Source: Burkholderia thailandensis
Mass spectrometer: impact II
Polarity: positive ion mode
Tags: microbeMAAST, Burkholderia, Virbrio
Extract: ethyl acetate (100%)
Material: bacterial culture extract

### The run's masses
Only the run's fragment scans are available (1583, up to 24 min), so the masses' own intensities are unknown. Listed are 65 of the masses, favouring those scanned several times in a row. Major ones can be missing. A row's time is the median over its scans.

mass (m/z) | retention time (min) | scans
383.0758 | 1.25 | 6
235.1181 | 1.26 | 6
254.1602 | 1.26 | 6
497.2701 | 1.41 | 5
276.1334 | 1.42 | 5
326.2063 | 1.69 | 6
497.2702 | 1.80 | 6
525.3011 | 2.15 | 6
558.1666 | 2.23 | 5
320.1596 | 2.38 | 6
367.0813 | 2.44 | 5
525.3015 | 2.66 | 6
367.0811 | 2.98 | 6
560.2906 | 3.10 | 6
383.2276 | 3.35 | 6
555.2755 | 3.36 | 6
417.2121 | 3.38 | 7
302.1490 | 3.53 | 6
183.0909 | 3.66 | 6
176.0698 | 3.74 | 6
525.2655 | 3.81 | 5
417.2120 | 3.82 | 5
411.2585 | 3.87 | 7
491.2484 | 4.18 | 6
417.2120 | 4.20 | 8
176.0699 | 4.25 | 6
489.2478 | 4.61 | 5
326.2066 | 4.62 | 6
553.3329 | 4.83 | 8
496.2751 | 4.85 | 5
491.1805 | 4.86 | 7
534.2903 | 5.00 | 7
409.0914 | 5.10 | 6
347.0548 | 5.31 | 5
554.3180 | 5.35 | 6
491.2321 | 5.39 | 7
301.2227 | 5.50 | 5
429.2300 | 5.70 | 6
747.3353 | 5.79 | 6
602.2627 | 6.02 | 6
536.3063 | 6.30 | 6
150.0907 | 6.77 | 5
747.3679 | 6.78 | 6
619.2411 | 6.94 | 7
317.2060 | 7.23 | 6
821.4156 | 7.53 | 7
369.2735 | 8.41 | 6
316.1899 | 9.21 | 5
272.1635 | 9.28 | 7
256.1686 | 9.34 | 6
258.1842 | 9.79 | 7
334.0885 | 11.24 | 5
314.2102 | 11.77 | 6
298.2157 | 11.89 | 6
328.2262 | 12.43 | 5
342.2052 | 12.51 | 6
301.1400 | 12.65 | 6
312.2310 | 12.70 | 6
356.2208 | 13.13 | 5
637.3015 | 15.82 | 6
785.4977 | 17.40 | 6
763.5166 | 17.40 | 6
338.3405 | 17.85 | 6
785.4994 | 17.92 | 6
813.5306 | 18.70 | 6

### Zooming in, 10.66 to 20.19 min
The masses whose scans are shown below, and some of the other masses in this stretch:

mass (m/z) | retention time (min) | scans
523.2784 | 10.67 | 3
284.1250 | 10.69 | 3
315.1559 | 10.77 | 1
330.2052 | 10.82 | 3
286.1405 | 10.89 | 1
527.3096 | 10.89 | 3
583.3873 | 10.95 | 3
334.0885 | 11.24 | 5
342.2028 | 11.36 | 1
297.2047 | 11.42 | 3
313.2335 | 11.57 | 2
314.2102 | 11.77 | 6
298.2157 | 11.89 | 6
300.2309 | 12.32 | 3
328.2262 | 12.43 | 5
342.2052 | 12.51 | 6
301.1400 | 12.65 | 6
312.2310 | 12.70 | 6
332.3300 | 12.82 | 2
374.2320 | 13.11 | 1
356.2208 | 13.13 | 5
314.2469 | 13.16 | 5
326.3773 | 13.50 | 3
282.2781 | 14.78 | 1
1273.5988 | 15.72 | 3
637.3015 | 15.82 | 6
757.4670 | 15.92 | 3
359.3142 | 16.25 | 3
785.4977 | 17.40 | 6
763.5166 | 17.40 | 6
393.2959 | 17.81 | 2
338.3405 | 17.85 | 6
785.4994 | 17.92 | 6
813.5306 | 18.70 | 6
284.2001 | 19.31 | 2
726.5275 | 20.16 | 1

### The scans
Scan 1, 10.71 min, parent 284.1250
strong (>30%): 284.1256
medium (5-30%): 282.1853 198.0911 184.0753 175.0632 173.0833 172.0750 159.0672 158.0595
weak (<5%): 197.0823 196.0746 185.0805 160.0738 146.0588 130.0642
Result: Likely calcium adduct ion: CaC8H24N2O6+.

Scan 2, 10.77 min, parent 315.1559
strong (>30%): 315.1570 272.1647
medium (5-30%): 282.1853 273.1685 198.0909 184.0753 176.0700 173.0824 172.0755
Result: Composition C17H24NaO4+; not identified further. This ion alone may not settle the call.

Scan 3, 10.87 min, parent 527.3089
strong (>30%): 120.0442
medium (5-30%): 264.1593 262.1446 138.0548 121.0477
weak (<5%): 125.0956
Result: Ion formula probably C30H43N2O6+.
Assigned peaks:
m/z 120.0442 C7H6NO+
m/z 125.0956 C8H13O+
m/z 138.0548 C7H8NO2+
m/z 264.1593 C15H22NO3+
Structure candidates for C15H21NO3 [2M+H]+, most likely first:
N-octanoylanthranilic acid, CCCCCCCC(=O)Nc1ccccc1C(=O)O 0.26
octanoyl 2-aminobenzoate, CCCCCCCC(=O)OC(=O)c1ccccc1N 0.05
none of these 0.69

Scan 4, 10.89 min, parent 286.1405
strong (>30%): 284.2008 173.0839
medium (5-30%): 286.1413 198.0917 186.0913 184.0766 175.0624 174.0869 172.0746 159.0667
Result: Composition C15H21NNaO3+; not identified further. This ion alone may not settle the call.

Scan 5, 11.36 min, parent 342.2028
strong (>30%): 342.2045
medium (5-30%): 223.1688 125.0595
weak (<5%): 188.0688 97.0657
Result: [M+Na]+ of C19H29NO3; best candidate, uncertain: Phe-C10:0, CCCCCCCCCC(=O)NC(Cc1ccccc1)C(=O)O.
Assigned peaks:
m/z 125.0595 C7H9O2+
m/z 188.0688 C9H11NNaO2+
m/z 223.1688 C14H23O2+
m/z 342.2045 precursor
Structure candidates for C19H29NO3 [M+Na]+, most likely first:
Phe-C10:0, CCCCCCCCCC(=O)NC(Cc1ccccc1)C(=O)O 0.62
none of these 0.38

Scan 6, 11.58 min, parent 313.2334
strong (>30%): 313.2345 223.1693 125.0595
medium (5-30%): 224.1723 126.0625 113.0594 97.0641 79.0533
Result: Fragments with one fitting formula: 113.0594 C6H9O2+. Candidate ion formulas, none certain: C16H34NaO4+, score 0.10.

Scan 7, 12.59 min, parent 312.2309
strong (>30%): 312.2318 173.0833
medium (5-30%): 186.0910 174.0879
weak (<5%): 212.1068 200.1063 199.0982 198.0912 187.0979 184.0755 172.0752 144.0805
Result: [M+H]+ of C21H29NO; a weak lead is CCCCCCCCC=CCc1[nH]c2ccccc2c(=O)c1C or something close to it.
Assigned peaks:
m/z 144.0805 C10H10N+
m/z 172.0752 C11H10NO+
m/z 173.0833 C11H11NO+•
m/z 184.0755 C12H10NO+
m/z 186.0910 C12H12NO+
m/z 198.0912 C13H12NO+
m/z 200.1063 C13H14NO+
m/z 212.1068 C14H14NO+
m/z 312.2318 precursor

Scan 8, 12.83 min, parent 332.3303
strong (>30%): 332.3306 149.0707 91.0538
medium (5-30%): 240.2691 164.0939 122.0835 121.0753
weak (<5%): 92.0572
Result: [M]+ of C23H42N; a weak lead is Benzyl-dimethyl-tetradecylammonium, CCCCCCCCCCCCCC[N+](C)(C)Cc1ccccc1 or something close to it. This scan alone may not settle the call.
Assigned peaks:
m/z 91.0538 C7H7+
m/z 240.2691 C16H34N+ (C7H8 lost)
m/z 332.3306 precursor

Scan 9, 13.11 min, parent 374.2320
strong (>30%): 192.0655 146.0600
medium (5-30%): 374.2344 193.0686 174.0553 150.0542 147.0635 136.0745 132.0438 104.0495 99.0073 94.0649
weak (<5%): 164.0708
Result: Fragments with one fitting formula: 132.0438 C8H6NO+, 104.0495 C7H6N+, 99.0073 C4H3O3+, 94.0649 C6H8N+. Candidate ion formulas, none certain: C22H32NO4+, score 0.40.

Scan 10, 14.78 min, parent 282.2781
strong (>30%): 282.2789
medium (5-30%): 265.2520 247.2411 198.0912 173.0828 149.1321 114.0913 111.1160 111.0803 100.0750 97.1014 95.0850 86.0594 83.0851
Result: Likely formula C18H35NO ([M+H]+, ion C18H36NO+).
Assigned peaks:
m/z 83.0851 C6H11+
m/z 86.0594 C4H8NO+
m/z 95.0850 C7H11+
m/z 97.1014 C7H13+
m/z 100.0750 C5H10NO+
m/z 111.0803 C7H11O+
m/z 111.1160 C8H15+
m/z 114.0913 C6H12NO+
m/z 149.1321 C11H17+
m/z 247.2411 C18H31+ (H2O + NH3 lost)
m/z 265.2520 C18H33O+ (NH3 lost)
m/z 282.2789 precursor

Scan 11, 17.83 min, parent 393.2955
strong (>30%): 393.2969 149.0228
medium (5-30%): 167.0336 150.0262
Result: Ion formula probably C22H42NaO4+. Possibly formed in the source.

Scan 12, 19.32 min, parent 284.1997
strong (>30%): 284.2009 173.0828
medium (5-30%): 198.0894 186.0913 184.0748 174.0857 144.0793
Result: [M+H]+ of C19H25NO; best candidate, uncertain: 3-methyl-2-[(E)-non-2-enyl]-1H-quinolin-4-one, CCCCCCC=CCc1[nH]c2ccccc2c(=O)c1C. Likely class: Quinolines and derivatives.
Assigned peaks:
m/z 173.0828 C11H11NO+•
m/z 184.0748 C12H10NO+
m/z 186.0913 C12H12NO+ (C7H14 lost)
m/z 284.2009 precursor
Structure candidates for C19H25NO [M+H]+, most likely first:
3-methyl-2-[(E)-non-2-enyl]-1H-quinolin-4-one, CCCCCCC=CCc1[nH]c2ccccc2c(=O)c1C 0.61
2-methyl-3-[(Z)-non-2-enyl]-1H-quinolin-4-one, CCCCCCC=CCc1c(C)[nH]c2ccccc2c1=O 0.06
none of these 0.33

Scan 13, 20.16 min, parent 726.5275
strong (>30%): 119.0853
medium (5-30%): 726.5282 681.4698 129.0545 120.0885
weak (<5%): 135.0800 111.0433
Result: Candidate ion formulas, none certain: C44H72NO7+, score 0.83. Top candidate: [M+H]+ of C44H71NO7. If C44H72NO7+: fragments: 681.4698 C42H65O7+, 135.0800 C9H11O+, 129.0545 C6H9O3+, 119.0853 C9H11+, 111.0433 C6H7O2+.

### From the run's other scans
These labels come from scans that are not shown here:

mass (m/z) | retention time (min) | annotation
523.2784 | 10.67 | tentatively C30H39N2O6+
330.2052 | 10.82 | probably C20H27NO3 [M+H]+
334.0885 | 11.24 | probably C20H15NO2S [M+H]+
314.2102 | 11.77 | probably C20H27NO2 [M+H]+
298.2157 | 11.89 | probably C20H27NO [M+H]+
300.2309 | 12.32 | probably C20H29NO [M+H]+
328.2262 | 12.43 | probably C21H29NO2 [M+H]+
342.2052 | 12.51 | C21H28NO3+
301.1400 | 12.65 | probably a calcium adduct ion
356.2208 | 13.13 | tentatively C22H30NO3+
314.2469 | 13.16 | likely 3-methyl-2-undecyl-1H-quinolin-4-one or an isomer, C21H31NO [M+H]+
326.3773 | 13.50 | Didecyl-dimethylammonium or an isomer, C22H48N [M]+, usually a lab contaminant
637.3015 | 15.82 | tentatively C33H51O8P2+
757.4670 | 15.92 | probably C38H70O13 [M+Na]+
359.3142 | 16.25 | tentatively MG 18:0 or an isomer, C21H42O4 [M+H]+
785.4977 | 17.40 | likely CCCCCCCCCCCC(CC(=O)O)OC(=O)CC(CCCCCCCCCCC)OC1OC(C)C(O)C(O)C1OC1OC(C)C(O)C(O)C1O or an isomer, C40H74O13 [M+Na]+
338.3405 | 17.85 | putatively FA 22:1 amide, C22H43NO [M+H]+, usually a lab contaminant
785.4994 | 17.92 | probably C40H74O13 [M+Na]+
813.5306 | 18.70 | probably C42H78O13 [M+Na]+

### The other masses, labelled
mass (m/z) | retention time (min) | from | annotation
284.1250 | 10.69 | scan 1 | probably a calcium adduct ion
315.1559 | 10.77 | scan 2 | probably C17H24NaO4+
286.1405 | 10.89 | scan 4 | probably C15H21NNaO3+
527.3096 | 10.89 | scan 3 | tentatively C30H43N2O6+
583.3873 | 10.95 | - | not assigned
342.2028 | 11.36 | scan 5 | tentatively Phe-C10:0, C19H29NO3 [M+Na]+
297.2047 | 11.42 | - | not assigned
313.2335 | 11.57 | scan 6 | not assigned
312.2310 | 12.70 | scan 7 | tentatively CCCCCCCCC=CCc1[nH]c2ccccc2c(=O)c1C or an isomer, C21H29NO [M+H]+
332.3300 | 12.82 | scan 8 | tentatively Benzyl-dimethyl-tetradecylammonium or an isomer, C23H42N [M]+, usually a lab contaminant
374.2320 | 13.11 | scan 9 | not assigned
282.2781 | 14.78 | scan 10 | probably C18H35NO [M+H]+
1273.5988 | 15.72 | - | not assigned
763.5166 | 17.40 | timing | probably [M+H]+ of the molecule that gives 785.4977 (C40H74O13)
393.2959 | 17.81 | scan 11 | tentatively C22H42NaO4+
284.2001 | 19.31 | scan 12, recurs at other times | tentatively 3-methyl-2-[(E)-non-2-enyl]-1H-quinolin-4-one, C19H25NO [M+H]+ (perhaps background, or a peak's tail)
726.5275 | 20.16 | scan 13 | not assigned

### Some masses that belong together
- At 17.40 min, 2 masses probably come from one molecule, likely CCCCCCCCCCCC(CC(=O)O)OC(=O)CC(CCCCCCCCCCC)OC1OC(C)C(O)C(O)C1OC1OC(C)C(O)C(O)C1O or an isomer (C40H74O13): 785.4977 [M+Na]+ and 763.5166 [M+H]+.